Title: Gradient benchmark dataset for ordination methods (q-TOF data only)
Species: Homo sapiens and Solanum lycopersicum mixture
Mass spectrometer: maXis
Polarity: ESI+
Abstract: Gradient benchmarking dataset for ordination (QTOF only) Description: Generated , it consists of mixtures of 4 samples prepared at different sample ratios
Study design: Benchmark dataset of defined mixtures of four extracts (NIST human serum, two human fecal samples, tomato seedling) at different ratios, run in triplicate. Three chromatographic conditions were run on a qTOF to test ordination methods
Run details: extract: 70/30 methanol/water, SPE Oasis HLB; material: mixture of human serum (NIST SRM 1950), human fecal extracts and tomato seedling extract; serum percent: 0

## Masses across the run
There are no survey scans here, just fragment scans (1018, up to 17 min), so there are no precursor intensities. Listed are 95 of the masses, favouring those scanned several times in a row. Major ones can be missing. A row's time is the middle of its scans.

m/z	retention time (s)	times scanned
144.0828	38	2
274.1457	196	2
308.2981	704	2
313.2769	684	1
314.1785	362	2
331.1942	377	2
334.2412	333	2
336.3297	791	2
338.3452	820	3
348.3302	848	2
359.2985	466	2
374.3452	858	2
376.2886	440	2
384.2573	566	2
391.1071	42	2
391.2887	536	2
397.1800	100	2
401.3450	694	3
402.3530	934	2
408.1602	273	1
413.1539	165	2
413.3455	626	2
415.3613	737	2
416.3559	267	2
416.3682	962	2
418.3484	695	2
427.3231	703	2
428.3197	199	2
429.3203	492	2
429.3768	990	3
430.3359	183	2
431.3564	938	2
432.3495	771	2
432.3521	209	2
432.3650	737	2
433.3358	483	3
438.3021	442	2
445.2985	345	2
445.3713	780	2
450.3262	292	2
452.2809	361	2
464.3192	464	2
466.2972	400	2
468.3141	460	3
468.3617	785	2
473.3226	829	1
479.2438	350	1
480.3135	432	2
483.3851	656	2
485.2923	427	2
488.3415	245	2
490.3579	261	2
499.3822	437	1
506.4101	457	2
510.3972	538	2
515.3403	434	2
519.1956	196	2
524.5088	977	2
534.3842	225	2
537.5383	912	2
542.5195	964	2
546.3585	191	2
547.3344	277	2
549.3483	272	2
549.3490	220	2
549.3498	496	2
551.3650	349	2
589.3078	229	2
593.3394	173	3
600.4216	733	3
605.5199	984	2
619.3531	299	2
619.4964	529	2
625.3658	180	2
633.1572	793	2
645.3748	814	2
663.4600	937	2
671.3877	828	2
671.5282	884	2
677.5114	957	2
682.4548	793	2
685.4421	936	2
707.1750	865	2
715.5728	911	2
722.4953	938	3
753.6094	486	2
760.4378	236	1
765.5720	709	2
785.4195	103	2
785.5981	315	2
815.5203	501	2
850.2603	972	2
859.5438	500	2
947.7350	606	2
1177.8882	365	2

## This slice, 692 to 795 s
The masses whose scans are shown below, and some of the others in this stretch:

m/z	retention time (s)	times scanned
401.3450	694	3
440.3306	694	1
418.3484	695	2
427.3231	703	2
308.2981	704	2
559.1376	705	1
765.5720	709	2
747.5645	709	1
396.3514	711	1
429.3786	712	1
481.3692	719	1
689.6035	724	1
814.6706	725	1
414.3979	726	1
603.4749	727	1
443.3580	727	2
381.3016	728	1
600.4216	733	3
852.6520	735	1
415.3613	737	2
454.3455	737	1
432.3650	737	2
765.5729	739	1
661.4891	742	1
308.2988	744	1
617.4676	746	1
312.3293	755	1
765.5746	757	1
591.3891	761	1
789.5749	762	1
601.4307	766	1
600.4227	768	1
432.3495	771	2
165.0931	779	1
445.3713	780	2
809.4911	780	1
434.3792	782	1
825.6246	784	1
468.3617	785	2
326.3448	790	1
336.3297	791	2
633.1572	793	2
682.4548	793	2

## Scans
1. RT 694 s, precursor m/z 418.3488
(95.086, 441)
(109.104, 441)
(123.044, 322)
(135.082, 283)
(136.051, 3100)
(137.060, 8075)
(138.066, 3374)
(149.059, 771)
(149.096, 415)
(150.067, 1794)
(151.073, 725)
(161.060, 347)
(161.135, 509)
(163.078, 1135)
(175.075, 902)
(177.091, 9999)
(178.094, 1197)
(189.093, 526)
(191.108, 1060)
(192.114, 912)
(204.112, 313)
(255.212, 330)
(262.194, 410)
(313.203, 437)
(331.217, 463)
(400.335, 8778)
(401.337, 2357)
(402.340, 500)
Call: Neutral losses: H2O to 400.335. Formula candidates: C23H49NO3P+, score 0.14.

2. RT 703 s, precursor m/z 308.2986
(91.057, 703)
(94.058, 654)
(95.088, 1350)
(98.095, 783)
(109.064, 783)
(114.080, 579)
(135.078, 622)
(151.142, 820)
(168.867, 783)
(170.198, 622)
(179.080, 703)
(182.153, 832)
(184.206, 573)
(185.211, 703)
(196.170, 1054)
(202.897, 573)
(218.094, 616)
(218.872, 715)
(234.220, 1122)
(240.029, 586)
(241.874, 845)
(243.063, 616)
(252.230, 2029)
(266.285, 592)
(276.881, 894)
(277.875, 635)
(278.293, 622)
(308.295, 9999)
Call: Neutral losses: C2H2O to 266.285. Composition C20H38NO+; not identified further. A better scan would help confirm this.

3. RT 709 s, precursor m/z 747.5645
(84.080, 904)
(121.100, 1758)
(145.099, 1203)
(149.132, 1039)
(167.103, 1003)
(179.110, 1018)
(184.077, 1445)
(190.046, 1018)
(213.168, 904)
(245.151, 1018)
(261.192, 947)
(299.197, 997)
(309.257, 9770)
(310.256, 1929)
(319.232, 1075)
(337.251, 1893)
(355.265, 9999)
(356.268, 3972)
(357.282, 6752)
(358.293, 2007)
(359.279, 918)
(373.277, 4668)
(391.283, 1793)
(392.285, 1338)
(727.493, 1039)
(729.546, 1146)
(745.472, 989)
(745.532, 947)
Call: Tentative composition C48H75O6+. This ion alone may not settle the call.

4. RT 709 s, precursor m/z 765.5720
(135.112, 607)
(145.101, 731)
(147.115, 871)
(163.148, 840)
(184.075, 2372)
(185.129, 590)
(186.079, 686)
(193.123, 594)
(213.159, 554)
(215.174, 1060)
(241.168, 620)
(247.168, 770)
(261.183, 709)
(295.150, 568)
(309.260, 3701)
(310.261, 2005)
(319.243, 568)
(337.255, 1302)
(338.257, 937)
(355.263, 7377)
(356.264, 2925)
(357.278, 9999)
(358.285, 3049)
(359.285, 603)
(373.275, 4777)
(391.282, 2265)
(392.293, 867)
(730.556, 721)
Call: Tentative composition C48H77O7+. Estimated probability 0.51.
Structure candidates for C48H76O7 [M+H]+, most likely first:
- CC(CCC(=O)OC1CCC2(C)C(CCC3C2CC(O)C2(C)C(C(C)CCC(=O)O)CCC32)C1)C1CCC2C3CCC4CC(O)CCC4(C)C3CC(=O)C12C: 14%
- something else: 86%

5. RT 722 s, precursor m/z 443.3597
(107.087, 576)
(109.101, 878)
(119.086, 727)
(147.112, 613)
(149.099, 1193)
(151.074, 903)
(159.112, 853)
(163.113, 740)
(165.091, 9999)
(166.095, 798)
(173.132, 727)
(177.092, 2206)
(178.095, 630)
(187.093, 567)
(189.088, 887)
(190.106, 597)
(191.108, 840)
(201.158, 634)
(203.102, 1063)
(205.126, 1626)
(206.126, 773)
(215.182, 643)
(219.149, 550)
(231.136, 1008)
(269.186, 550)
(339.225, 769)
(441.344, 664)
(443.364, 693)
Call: By mass alone: 163.113 C11H15O+, 119.086 C9H11+, 109.101 C8H13+. Formula candidates: C26H51O3S+, score 0.25.

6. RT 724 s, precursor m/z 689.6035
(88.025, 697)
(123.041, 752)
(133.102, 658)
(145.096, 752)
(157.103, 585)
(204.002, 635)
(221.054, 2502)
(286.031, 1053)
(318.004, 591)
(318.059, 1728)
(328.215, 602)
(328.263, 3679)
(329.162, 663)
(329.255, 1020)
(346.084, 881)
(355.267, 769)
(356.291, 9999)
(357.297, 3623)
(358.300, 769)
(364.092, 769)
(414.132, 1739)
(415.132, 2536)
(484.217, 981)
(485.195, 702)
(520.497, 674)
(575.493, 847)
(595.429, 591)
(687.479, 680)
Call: By mass alone: 133.102 C10H13+.

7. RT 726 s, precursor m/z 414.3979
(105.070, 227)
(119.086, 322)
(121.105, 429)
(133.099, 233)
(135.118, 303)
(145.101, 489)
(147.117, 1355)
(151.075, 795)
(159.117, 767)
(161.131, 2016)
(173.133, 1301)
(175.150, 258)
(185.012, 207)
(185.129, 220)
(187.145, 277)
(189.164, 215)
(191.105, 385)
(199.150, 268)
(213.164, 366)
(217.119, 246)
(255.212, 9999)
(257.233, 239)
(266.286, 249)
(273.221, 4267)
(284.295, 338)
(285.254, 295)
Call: By mass alone: 173.133 C13H17+, 159.117 C12H15+, 147.117 C11H15+.

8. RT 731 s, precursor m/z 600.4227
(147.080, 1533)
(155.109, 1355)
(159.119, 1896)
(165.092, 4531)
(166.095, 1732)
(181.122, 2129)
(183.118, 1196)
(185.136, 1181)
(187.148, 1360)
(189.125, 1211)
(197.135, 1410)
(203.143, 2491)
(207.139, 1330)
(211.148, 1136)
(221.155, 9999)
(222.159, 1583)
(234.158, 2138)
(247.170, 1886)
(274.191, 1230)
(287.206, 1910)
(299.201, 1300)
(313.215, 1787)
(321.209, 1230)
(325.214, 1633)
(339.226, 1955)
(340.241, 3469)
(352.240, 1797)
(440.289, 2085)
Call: Unassigned.

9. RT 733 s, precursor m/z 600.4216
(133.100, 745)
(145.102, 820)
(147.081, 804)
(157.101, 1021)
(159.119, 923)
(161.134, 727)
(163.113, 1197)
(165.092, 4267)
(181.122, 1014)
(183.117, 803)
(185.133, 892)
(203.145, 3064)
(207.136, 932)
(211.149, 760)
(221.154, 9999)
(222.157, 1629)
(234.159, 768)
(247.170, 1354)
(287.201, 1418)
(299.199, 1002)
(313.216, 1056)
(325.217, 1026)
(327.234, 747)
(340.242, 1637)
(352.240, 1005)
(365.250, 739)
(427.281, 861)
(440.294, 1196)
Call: By mass alone: 165.092 C10H13O2+, 163.113 C11H15O+, 157.101 C12H13+, 145.102 C11H13+.

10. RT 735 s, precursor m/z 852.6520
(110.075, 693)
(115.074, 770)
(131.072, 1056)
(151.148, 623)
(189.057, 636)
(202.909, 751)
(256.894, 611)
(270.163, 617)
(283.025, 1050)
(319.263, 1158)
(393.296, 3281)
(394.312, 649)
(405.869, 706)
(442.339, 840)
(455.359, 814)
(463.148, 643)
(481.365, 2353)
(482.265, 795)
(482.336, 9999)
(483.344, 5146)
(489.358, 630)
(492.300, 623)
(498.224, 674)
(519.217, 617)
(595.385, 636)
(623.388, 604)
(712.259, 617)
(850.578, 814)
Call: By mass alone: 151.148 C11H19+.

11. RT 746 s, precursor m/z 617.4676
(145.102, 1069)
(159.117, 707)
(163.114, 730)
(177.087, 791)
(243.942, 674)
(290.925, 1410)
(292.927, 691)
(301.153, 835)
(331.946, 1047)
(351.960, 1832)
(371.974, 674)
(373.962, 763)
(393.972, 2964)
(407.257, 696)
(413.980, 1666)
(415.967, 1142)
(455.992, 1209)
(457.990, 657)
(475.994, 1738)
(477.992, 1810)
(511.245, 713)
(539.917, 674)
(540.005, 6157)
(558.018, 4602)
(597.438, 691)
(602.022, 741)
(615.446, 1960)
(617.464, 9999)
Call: By mass alone: 159.117 C12H15+, 145.102 C11H13+.

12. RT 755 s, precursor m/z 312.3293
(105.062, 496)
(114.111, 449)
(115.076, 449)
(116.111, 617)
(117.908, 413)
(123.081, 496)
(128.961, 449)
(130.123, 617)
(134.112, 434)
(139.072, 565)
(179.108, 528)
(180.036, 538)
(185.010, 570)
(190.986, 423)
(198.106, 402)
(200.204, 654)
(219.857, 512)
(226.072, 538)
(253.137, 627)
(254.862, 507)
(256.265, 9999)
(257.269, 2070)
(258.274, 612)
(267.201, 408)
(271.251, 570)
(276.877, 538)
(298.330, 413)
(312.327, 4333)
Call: Neutral losses: C4H8 to 256.265. Likely formula C20H41NO ([M+H]+, ion C20H42NO+). Estimated probability 0.88.
Structure candidates for C20H41NO [M+H]+, most likely first:
- N-butylhexadecanamide, CCCCCCCCCCCCCCCC(=O)NCCCC: 14%
- N-octyldodecanamide, CCCCCCCCCCCC(=O)NCCCCCCCC: 4%
- something else: 82%

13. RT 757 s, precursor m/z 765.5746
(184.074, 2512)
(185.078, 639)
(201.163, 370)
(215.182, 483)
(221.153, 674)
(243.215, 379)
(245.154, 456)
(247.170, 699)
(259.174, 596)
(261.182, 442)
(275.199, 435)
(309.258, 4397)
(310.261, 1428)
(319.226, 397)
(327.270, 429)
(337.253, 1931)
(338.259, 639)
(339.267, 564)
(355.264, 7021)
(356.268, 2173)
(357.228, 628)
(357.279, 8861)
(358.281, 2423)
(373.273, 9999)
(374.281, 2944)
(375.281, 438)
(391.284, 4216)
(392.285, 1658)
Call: Likely formula C48H76O7 ([M+H]+, ion C48H77O7+). Estimated probability 0.72.
Structure candidates, most likely first:
- CC(CCC(=O)OC1CCC2(C)C(C1)CC(O)C1C2CCC2(C)C(C(C)CCC(=O)O)CCC12)C1CCC2C3C(=O)CC4CC(O)CCC4(C)C3CCC12C as [M+H]+: 13%
- CC(CCC(=O)O)C1CCC2C3C(O)CC4CC(OC(=O)CCC(C)C5CCC6C7C(O)CC8CC(O)CCC8(C)C7CC(O)C56C)CCC4(C)C3CCC12C as [M+H-H2O]+: 9%
- CC(CCC(=O)OC1CCC2(C)C(CCC3C2CC(O)C2(C)C(C(C)CCC(=O)O)CCC32)C1)C1CCC2C3CCC4CC(O)CCC4(C)C3CC(=O)C12C as [M+H]+: 4%
- CC(CCC(=O)O)C1CCC2C3C(O)CC4CC(OC(=O)CCC(C)C5CCC6C7CCC8CC(O)CCC8(C)C7CC(=O)C56C)CCC4(C)C3CCC12C as [M+H]+ (in silico): 3%
- something else: 71%

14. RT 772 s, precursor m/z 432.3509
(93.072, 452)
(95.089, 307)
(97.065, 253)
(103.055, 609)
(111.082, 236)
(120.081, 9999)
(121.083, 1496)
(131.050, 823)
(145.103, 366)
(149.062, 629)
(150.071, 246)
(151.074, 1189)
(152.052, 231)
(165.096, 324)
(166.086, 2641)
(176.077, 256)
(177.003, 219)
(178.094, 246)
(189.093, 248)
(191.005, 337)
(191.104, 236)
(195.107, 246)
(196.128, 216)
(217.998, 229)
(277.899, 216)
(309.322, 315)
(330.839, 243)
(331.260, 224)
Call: [M+H]+ of C27H45NO3; probably N-Stearoyl phenylalanine, CCCCCCCCCCCCCCCCCC(=O)NC(Cc1ccccc1)C(=O)O or a near isomer. Estimated probability 0.75. Class: Carboxylic acids and derivatives. A better scan would help confirm this.

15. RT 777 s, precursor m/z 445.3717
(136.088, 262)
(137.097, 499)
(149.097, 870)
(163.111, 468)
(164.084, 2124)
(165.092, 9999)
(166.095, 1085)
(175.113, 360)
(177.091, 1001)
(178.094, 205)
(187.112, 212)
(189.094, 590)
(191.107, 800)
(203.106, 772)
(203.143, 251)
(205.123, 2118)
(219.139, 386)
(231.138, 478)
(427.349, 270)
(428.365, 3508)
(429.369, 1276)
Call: Likely formula C29H48O3 ([M+H]+, ion C29H49O3+). Estimated probability 0.86.
Structure candidates for C29H48O3 [M+H]+, most likely first:
- Cc1c(C)c2c(c(C)c1O)CC(=O)C(C)(CCCC(C)CCCC(C)CCCC(C)C)O2: 17%
- Cc1c(C)c2c(c(C)c1O)CCC(C)(CCCC(C)CCCC(C)CCCC1(C)CO1)O2 (in silico): 6%
- something else: 77%

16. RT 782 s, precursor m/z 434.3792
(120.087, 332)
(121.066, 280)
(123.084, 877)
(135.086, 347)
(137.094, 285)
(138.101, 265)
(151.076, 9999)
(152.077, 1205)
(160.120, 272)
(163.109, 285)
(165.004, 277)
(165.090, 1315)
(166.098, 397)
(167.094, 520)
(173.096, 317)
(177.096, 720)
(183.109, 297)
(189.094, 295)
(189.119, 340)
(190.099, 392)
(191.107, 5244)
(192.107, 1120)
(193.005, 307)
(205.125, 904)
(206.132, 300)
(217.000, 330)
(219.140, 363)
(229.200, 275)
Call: By mass alone: 151.076 C9H11O2+. Formula candidates: C24H53NO3P+, score 0.10.

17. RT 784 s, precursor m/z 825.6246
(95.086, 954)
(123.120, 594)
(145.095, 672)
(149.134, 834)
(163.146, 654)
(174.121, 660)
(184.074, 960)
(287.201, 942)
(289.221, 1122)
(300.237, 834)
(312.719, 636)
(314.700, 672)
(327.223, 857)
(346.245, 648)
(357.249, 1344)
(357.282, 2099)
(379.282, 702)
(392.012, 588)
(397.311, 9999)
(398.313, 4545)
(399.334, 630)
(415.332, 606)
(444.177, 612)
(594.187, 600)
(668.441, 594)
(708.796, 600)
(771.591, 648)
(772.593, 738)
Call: By mass alone: 149.134 C11H17+, 95.086 C7H11+.

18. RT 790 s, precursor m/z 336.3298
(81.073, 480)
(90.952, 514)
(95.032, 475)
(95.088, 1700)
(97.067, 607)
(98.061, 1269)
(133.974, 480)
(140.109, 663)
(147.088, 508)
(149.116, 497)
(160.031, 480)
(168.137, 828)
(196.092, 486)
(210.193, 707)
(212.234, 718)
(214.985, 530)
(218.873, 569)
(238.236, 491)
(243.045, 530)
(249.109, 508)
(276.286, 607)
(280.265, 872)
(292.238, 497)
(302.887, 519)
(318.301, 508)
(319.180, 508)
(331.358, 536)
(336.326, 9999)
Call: Neutral losses: C4H8 to 280.265. Composition C22H42NO+; not identified further. A better scan would help confirm this.

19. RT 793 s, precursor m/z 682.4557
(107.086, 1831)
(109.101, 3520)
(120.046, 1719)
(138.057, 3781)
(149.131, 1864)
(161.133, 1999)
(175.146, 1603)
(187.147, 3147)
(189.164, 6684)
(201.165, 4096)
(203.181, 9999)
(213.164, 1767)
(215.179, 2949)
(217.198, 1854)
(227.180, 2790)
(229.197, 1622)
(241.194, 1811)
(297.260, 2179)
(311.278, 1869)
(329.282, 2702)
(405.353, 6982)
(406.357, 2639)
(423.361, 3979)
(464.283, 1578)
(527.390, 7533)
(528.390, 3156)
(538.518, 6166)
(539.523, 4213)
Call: Tentative composition C44H60NO5+. A better scan would help confirm this.

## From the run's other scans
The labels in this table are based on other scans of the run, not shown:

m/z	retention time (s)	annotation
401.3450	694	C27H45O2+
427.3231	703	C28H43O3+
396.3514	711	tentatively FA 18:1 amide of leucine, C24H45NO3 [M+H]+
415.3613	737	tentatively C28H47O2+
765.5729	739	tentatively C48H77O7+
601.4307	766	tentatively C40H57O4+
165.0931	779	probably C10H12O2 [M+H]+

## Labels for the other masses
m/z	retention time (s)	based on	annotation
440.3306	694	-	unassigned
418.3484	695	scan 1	unassigned
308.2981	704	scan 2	probably C20H38NO+
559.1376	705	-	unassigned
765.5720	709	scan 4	tentatively C48H77O7+
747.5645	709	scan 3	tentatively C48H75O6+
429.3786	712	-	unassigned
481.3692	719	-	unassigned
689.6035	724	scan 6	unassigned
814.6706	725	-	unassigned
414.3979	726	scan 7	unassigned
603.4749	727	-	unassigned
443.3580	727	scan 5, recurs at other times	unassigned (perhaps background, or a peak's tail)
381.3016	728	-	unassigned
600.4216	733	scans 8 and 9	unassigned
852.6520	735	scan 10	unassigned
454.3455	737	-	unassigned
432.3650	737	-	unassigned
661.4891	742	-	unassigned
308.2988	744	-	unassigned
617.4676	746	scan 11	unassigned
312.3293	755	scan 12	probably C20H41NO [M+H]+
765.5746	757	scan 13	probably C48H76O7 [M+H]+
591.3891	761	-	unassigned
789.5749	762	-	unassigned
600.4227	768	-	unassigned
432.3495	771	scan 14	likely N-Stearoyl phenylalanine or an isomer, C27H45NO3 [M+H]+
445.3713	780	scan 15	probably C29H48O3 [M+H]+
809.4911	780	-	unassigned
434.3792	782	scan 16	unassigned
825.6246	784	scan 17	unassigned
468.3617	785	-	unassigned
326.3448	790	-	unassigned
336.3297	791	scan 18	probably C22H42NO+
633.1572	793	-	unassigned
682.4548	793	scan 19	tentatively C44H60NO5+